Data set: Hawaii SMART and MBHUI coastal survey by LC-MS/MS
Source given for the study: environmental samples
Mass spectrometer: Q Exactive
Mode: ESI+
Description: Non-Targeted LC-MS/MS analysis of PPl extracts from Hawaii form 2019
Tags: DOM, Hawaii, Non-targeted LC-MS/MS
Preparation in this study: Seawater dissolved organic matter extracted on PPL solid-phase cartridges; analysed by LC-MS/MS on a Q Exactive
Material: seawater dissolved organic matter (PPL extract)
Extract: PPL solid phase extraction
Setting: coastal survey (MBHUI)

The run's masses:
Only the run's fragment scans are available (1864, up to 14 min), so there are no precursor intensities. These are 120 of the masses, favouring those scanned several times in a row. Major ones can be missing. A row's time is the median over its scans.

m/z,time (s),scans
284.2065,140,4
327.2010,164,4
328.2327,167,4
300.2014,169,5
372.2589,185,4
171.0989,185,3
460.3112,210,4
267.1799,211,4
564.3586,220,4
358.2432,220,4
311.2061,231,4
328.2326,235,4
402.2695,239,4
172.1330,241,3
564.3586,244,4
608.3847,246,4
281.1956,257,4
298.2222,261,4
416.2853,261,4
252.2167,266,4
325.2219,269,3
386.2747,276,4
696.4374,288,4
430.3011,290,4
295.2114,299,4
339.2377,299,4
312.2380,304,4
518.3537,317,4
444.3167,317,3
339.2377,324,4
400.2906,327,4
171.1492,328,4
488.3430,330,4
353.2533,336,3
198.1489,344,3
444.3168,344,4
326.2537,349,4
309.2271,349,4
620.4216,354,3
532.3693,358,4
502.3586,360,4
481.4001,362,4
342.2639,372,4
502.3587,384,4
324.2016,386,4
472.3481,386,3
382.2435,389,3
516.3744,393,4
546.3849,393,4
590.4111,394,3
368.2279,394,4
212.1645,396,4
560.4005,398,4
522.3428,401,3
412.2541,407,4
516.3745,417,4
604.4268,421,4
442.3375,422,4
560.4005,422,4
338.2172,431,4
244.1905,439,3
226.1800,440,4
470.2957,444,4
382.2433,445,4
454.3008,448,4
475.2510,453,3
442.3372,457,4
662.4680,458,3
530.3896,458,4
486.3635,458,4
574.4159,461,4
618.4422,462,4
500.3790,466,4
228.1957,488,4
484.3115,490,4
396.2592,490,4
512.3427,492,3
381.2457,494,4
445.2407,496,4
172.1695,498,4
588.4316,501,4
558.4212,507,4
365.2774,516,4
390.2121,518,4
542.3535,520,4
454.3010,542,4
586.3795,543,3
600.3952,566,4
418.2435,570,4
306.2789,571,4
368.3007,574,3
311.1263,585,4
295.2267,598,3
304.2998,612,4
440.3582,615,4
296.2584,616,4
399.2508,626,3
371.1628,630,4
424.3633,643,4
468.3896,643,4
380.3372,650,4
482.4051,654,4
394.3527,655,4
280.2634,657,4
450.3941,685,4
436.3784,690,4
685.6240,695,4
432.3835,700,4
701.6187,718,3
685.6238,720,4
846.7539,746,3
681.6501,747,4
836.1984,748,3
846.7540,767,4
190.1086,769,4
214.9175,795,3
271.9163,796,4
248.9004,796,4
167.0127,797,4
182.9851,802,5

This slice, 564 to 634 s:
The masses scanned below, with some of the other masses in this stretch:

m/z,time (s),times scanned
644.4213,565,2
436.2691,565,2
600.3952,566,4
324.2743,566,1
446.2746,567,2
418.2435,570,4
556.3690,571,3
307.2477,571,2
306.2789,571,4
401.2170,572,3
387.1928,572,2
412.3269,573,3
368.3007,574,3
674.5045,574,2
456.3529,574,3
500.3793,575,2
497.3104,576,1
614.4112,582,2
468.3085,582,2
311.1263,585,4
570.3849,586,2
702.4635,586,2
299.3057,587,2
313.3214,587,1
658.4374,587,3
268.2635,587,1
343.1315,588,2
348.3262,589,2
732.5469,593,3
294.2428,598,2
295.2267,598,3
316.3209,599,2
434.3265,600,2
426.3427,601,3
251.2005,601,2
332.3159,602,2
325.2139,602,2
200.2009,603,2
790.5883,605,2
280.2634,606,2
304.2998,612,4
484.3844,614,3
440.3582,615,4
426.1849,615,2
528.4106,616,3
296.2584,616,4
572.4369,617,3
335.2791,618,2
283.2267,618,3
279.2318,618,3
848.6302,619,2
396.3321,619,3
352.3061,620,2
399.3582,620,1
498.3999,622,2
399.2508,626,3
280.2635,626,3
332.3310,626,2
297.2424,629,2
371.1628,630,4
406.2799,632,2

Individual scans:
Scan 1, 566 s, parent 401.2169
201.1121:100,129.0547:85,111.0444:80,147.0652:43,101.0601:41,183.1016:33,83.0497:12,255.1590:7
The ion is C20H33O8+. Class: Carboxylic acids and derivatives.
Peaks:
  83.0497 C5H7O+
  101.0601 C5H9O2+
  111.0444 C6H7O2+
  129.0547 C6H9O3+
  147.0652 C6H11O4+
  183.1016 C10H15O3+
  201.1121 C10H17O4+
  255.1590 C14H23O4+

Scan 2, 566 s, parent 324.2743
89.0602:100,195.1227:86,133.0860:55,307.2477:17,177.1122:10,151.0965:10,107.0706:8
Likely CCCCCCCCOCCOCCOCCOCCO (C16H34O5, [M+NH4]+). Class: Organooxygen compounds.
Structure candidates for C16H34O5 [M+NH4]+, most likely first:
  0.72 CCCCCCCCOCCOCCOCCOCCO
  0.28 something else
Peaks:
  89.0602 C4H9O2+ (*CCOCCO)
  107.0706 C4H11O3+ (*OCCOCCO)
  133.0860 C6H13O3+ (*CCOCCOCCO)
  151.0965 C6H15O4+ (*OCCOCCOCCO)
  177.1122 C8H17O4+ (*CCOCCOCCOCCO)
  195.1227 C8H19O5+ (*OCCOCCOCCOCCO)

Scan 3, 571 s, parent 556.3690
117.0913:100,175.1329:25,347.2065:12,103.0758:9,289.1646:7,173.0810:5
C26H54NO11+; most likely C26H50O11 as [M+NH4]+. No structure assigned.
Peaks:
  103.0758 C5H11O2+
  117.0913 C6H13O2+
  173.0810 C8H13O4+
  175.1329 C9H19O3+
  289.1646 C14H25O6+

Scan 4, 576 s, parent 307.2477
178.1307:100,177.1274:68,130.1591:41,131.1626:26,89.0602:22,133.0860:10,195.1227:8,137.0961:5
Appears at about the same time as scan 2, and the two masses fit one molecule, C16H34O5, as [M+NH4]+ there and [M+H]+ here. So this ion is probably C16H35O5+.

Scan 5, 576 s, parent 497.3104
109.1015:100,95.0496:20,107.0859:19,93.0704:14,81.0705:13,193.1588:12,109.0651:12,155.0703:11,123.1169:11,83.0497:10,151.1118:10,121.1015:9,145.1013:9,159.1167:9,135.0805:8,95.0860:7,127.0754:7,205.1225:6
C27H45O8+; most likely C27H44O8 as [M+H]+. No structure assigned.
Peaks:
  81.0705 C6H9+
  83.0497 C5H7O+
  93.0704 C7H9+
  95.0496 C6H7O+
  95.0860 C7H11+
  107.0859 C8H11+
  109.0651 C7H9O+
  109.1015 C8H13+
  121.1015 C9H13+
  123.1169 C9H15+
  127.0754 C7H11O2+
  135.0805 C9H11O+
  145.1013 C11H13+
  151.1118 C10H15O+
  155.0703 C8H11O3+
  159.1167 C12H15+
  193.1588 C13H21O+
  205.1225 C13H17O2+

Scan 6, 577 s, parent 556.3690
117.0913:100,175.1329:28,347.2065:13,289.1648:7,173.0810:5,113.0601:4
C26H54NO11+; most likely C26H50O11 as [M+NH4]+. No structure assigned.
Peaks:
  113.0601 C6H9O2+
  117.0913 C6H13O2+
  173.0810 C8H13O4+
  175.1329 C9H19O3+
  289.1648 C14H25O6+

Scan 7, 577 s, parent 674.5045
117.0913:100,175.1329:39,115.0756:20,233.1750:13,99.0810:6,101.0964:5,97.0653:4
Likely PPG (11), CC(O)COC(C)COC(C)COC(C)COC(C)COC(C)COC(C)COC(C)COC(C)COC(C)COC(C)CO (C33H68O12, [M+NH4]+). Class: Organooxygen compounds.
Structure candidates for C33H68O12 [M+NH4]+, most likely first:
  0.71 PPG (11), CC(O)COC(C)COC(C)COC(C)COC(C)COC(C)COC(C)COC(C)COC(C)COC(C)COC(C)CO
  0.29 something else
Peaks:
  97.0653 C6H9O+
  99.0810 C6H11O+
  101.0964 C6H13O+
  115.0756 C6H11O2+
  117.0913 C6H13O2+
  175.1329 C9H19O3+
  233.1750 C12H25O4+

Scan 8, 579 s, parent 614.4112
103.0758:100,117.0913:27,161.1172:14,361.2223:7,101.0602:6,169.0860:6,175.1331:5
Small ions: 161.1172 C8H17O3+, 117.0913 C6H13O2+, 103.0758 C5H11O2+, 101.0602 C5H9O2+.

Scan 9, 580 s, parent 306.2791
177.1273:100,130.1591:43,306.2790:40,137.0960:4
C20H36NO+; most likely C20H35NO as [M+H]+. No structure assigned. Class: Benzene and substituted derivatives.
Structure candidates for C20H35NO [M+H]+, most likely first:
  0.34 2-tert-butyl-6-[(dibutylamino)methyl]-4-methylphenol, CCCCN(CCCC)Cc1cc(C)cc(C(C)(C)C)c1O
  0.04 2-tert-butyl-4-[(dibutylamino)methyl]-6-methylphenol, CCCCN(CCCC)Cc1cc(C)c(O)c(C(C)(C)C)c1
  0.62 something else
Peaks:
  130.1591 C8H20N+
  137.0960 C9H13O+
  177.1273 C12H17O+
  306.2790 precursor

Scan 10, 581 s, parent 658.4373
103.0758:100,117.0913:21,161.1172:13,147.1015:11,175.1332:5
Ranked ion formulas (unconfirmed): C31H64NO13+ 0.78. If right, neutral C31H60O13, [M+NH4]+. Assuming C31H64NO13+: fragment formulas: 175.1332 C9H19O3+, 161.1172 C8H17O3+, 147.1015 C7H15O3+, 117.0913 C6H13O2+, 103.0758 C5H11O2+.

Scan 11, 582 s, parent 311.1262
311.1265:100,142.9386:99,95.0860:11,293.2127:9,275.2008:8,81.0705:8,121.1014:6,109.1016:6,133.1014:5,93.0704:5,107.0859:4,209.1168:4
Small ions: 133.1014 C10H13+, 121.1014 C9H13+, 109.1016 C8H13+, 95.0860 C7H11+, 81.0705 C6H9+.

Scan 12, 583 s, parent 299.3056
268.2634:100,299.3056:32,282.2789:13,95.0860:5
[M+H]+ of C18H38N2O; a weak lead is N-[3-(methylamino)propyl]tetradecanamide, CCCCCCCCCCCCCC(=O)NCCCNC or something close to it.
Peaks:
  95.0860 C7H11+
  268.2634 C17H34NO+
  299.3056 precursor

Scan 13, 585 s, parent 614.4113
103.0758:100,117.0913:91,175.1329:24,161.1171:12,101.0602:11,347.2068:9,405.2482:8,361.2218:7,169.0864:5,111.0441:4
Small ions: 117.0913 C6H13O2+, 103.0758 C5H11O2+, 101.0602 C5H9O2+.

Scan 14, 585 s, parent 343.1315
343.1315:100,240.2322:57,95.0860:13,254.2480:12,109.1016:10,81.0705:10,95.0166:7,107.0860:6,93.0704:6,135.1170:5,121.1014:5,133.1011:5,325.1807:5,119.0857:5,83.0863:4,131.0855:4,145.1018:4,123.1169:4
Small ions: 145.1018 C11H13+, 135.1170 C10H15+, 133.1011 C10H13+, 131.0855 C10H11+, 123.1169 C9H15+, 121.1014 C9H13+, 119.0857 C9H11+, 109.1016 C8H13+, 107.0860 C8H11+, 95.0860 C7H11+, 93.0704 C7H9+, 83.0863 C6H11+, 81.0705 C6H9+.

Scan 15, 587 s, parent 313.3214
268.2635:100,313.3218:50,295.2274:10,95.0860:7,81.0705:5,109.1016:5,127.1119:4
[M+H]+ of C19H40N2O; a weak lead is N-[3-(dimethylamino)propyl]tetradecanamide, CCCCCCCCCCCCCC(=O)NCCCN(C)C or something close to it. A better scan would help confirm this.
Peaks:
  81.0705 C6H9+
  95.0860 C7H11+
  109.1016 C8H13+
  127.1119 C8H15O+
  268.2635 C17H34NO+
  313.3218 precursor

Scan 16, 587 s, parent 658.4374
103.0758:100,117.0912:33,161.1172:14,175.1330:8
Small ions: 161.1172 C8H17O3+, 117.0912 C6H13O2+, 103.0758 C5H11O2+.

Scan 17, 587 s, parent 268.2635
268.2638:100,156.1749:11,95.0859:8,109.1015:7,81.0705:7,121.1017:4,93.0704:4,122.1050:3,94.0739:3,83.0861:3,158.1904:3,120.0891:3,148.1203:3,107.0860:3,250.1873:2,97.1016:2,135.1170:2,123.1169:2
Tentative composition C17H34NO+.
Peaks:
  81.0705 C6H9+
  83.0861 C6H11+
  93.0704 C7H9+
  95.0859 C7H11+
  97.1016 C7H13+
  107.0860 C8H11+
  109.1015 C8H13+
  121.1017 C9H13+
  123.1169 C9H15+
  135.1170 C10H15+
  156.1749 C10H22N+
  158.1904 C10H24N+
  268.2638 precursor

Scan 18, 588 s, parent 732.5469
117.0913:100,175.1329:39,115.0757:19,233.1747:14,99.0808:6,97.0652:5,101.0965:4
Likely PPG (12), CC(O)COC(C)COC(C)COC(C)COC(C)COC(C)COC(C)COC(C)COC(C)COC(C)COC(C)COC(C)CO (C36H74O13, [M+NH4]+). Class: Organooxygen compounds.
Structure candidates for C36H74O13 [M+NH4]+, most likely first:
  0.89 PPG (12), CC(O)COC(C)COC(C)COC(C)COC(C)COC(C)COC(C)COC(C)COC(C)COC(C)COC(C)COC(C)CO
  0.11 something else
Peaks:
  97.0652 C6H9O+
  99.0808 C6H11O+
  101.0965 C6H13O+
  115.0757 C6H11O2+
  117.0913 C6H13O2+
  175.1329 C9H19O3+
  233.1747 C12H25O4+

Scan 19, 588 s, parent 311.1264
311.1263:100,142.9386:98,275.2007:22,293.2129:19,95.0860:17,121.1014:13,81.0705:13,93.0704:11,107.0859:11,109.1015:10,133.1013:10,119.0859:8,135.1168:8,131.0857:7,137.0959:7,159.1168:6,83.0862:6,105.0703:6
Small ions: 159.1168 C12H15+, 135.1168 C10H15+, 133.1013 C10H13+, 131.0857 C10H11+, 121.1014 C9H13+, 119.0859 C9H11+, 109.1015 C8H13+, 107.0859 C8H11+, 105.0703 C8H9+, 95.0860 C7H11+, 93.0704 C7H9+, 83.0862 C6H11+, 81.0705 C6H9+.

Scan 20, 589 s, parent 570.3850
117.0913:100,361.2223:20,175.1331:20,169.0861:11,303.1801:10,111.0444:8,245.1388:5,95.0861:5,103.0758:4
Small ions: 117.0913 C6H13O2+, 111.0444 C6H7O2+.

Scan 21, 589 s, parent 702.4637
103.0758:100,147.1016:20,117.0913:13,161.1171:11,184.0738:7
Ranked ion formulas (unconfirmed): C33H68NO14+ 0.50. If right, neutral C33H64O14, [M+NH4]+. Assuming C33H68NO14+: assigned product ions: 161.1171 C8H17O3+, 147.1016 C7H15O3+, 117.0913 C6H13O2+, 103.0758 C5H11O2+.

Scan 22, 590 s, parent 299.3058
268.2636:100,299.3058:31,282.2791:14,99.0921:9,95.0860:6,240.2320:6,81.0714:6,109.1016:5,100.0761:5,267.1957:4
C18H39N2O+; most likely C18H38N2O as [M+H]+. No structure assigned.
Peaks:
  95.0860 C7H11+
  99.0921 C5H11N2+
  100.0761 C5H10NO+
  109.1016 C8H13+
  240.2320 C15H30NO+
  268.2636 C17H34NO+
  282.2791 C18H36NO+
  299.3058 precursor

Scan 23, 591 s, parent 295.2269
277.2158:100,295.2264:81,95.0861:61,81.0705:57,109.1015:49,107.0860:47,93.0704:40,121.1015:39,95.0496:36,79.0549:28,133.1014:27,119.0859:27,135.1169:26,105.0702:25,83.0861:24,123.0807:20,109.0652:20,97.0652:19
The ion is C18H31O3+.
Peaks:
  79.0549 C6H7+
  81.0705 C6H9+
  83.0861 C6H11+
  93.0704 C7H9+
  95.0496 C6H7O+
  95.0861 C7H11+
  97.0652 C6H9O+
  105.0702 C8H9+
  107.0860 C8H11+
  109.0652 C7H9O+
  109.1015 C8H13+
  119.0859 C9H11+
  121.1015 C9H13+
  123.0807 C8H11O+
  133.1014 C10H13+
  135.1169 C10H15+
  295.2264 precursor

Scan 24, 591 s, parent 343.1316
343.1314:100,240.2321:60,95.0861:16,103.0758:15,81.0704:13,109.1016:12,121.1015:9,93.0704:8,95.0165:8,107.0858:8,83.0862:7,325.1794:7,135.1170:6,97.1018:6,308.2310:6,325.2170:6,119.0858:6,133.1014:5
Small ions: 135.1170 C10H15+, 133.1014 C10H13+, 121.1015 C9H13+, 119.0858 C9H11+, 109.1016 C8H13+, 107.0858 C8H11+, 103.0758 C5H11O2+, 97.1018 C7H13+, 95.0861 C7H11+, 93.0704 C7H9+, 83.0862 C6H11+, 81.0704 C6H9+.

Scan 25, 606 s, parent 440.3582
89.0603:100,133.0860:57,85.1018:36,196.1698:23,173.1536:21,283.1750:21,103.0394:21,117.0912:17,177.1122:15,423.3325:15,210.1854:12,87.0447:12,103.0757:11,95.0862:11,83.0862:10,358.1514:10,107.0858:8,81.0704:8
Tentative composition C22H50NO7+. Class: Organooxygen compounds.
Peaks:
  81.0704 C6H9+
  83.0862 C6H11+
  85.1018 C6H13+
  87.0447 C4H7O2+
  89.0603 C4H9O2+
  95.0862 C7H11+
  103.0394 C4H7O3+
  103.0757 C5H11O2+
  107.0858 C8H11+
  117.0912 C6H13O2+
  133.0860 C6H13O3+
  173.1536 C10H21O2+
  177.1122 C8H17O4+
  196.1698 C12H22NO+
  210.1854 C13H24NO+
  423.3325 C22H47O7+

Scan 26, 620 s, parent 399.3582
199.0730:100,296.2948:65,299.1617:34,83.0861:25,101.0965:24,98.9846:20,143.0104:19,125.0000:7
The ion is C23H47N2O3+. Some main peaks are unassigned, so the spectrum may be mixed.

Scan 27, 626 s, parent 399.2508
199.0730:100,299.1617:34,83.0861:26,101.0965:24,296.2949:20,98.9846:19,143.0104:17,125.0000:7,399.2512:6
Likely Tri(butoxyethyl)phosphate, CCCCOCCOP(=O)(OCCOCCCC)OCCOCCCC (C18H39O7P, [M+H]+). Class: Organic phosphoric acids and derivatives.
Structure candidates for C18H39O7P [M+H]+, most likely first:
  0.90 Tri(butoxyethyl)phosphate, CCCCOCCOP(=O)(OCCOCCCC)OCCOCCCC
  0.10 something else
Peaks:
  83.0861 C6H11+
  98.9846 H4O4P+
  101.0965 C6H13O+ (*CCOCCCC)
  125.0000 C2H6O4P+
  143.0104 C2H8O5P+
  199.0730 C6H16O5P+
  299.1617 C12H28O6P+ (*OP(=O)(OCCOCCCC)OCCOCCCC)
  399.2512 precursor

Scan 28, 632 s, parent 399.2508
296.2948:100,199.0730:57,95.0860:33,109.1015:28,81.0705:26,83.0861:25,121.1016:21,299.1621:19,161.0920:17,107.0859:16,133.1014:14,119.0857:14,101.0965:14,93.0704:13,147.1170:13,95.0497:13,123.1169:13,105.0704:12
The ion is C18H40O7P+. Class: Organic phosphoric acids and derivatives. A better scan would help confirm this.
Peaks:
  81.0705 C6H9+
  83.0861 C6H11+
  93.0704 C7H9+
  95.0497 C6H7O+
  95.0860 C7H11+
  101.0965 C6H13O+
  105.0704 C8H9+
  107.0859 C8H11+
  109.1015 C8H13+
  119.0857 C9H11+
  121.1016 C9H13+
  123.1169 C9H15+
  133.1014 C10H13+
  147.1170 C11H15+
  199.0730 C6H16O5P+
  299.1621 C12H28O6P+

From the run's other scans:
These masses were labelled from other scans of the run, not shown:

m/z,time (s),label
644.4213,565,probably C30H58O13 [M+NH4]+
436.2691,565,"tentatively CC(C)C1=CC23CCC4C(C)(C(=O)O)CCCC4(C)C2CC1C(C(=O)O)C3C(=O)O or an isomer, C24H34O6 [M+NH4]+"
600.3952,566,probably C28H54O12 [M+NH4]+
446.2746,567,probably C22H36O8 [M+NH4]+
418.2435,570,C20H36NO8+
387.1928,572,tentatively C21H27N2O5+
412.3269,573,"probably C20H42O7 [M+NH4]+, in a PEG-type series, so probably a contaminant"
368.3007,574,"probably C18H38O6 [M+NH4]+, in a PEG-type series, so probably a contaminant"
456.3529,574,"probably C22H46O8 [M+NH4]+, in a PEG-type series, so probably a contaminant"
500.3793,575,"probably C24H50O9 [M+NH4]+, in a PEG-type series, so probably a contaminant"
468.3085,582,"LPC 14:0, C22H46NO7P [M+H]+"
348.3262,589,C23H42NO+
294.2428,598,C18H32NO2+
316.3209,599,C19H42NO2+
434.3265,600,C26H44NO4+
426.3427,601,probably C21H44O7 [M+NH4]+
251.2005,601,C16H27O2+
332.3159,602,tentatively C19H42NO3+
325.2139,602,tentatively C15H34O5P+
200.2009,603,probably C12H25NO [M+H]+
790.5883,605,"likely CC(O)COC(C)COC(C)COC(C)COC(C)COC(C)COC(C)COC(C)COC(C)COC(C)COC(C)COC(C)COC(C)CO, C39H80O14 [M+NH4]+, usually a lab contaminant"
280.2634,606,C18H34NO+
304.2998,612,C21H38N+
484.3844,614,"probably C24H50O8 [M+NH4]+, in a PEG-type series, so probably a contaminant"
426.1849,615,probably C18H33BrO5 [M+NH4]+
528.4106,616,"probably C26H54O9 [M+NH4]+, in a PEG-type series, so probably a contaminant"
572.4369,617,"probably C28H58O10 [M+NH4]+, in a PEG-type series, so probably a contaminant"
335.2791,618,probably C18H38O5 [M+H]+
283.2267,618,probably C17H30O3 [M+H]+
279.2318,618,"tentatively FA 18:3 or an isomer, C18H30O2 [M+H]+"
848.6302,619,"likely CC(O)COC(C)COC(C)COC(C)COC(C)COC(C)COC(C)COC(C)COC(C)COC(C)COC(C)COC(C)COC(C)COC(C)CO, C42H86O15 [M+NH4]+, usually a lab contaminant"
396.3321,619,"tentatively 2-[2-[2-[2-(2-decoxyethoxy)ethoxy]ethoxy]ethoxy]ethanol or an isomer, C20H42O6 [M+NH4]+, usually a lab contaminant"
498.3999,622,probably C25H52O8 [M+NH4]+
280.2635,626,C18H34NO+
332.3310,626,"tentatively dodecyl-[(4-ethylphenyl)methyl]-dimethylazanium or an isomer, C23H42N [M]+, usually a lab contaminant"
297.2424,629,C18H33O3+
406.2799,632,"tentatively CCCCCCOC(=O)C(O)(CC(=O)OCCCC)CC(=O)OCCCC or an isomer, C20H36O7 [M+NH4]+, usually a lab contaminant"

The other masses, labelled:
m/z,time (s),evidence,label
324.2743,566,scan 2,"likely CCCCCCCCOCCOCCOCCOCCO, C16H34O5 [M+NH4]+, usually a lab contaminant"
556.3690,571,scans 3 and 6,probably C26H50O11 [M+NH4]+
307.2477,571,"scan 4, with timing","probably [M+H]+ of the molecule that gives 324.2743 (likely CCCCCCCCOCCOCCOCCOCCO), usually a lab contaminant"
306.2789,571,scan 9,probably C20H35NO [M+H]+
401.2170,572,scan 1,C20H33O8+
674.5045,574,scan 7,"likely PPG (11), C33H68O12 [M+NH4]+, usually a lab contaminant"
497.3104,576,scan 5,probably C27H44O8 [M+H]+
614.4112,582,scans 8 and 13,no label
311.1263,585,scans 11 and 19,no label
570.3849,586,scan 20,no label
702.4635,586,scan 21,no label
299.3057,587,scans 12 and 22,"tentatively N-[3-(methylamino)propyl]tetradecanamide or an isomer, C18H38N2O [M+H]+, usually a lab contaminant"
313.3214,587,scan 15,"tentatively N-[3-(dimethylamino)propyl]tetradecanamide or an isomer, C19H40N2O [M+H]+, usually a lab contaminant"
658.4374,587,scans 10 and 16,no label
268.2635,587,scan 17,tentatively C17H34NO+
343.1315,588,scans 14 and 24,no label
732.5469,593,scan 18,"likely PPG (12), C36H74O13 [M+NH4]+, usually a lab contaminant"
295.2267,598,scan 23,C18H31O3+
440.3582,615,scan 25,"tentatively C22H50NO7+, in a PEG-type series, so probably a contaminant"
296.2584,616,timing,probably [M+NH4]+ of the molecule that gives 279.2318 (tentatively FA 18:3 or an isomer)
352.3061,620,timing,probably [M+NH4]+ of the molecule that gives 335.2791 (C18H38O5)
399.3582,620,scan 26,probably C23H47N2O3+ (the spectrum may be mixed)
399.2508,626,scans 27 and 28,"likely Tri(butoxyethyl)phosphate, C18H39O7P [M+H]+, usually a lab contaminant"
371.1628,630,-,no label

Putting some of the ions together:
- At 566 s, 2 masses probably come from one molecule, likely CCCCCCCCOCCOCCOCCOCCO (C16H34O5), usually a lab contaminant: 324.2743 [M+NH4]+ and 307.2477 [M+H]+.
- At 618 s, 2 masses probably come from one molecule, C18H38O5: 335.2791 [M+H]+ and 352.3061 [M+NH4]+.
- At 618 s, 2 masses probably come from one molecule, tentatively FA 18:3 or an isomer (C18H30O2): 279.2318 [M+H]+ and 296.2584 [M+NH4]+.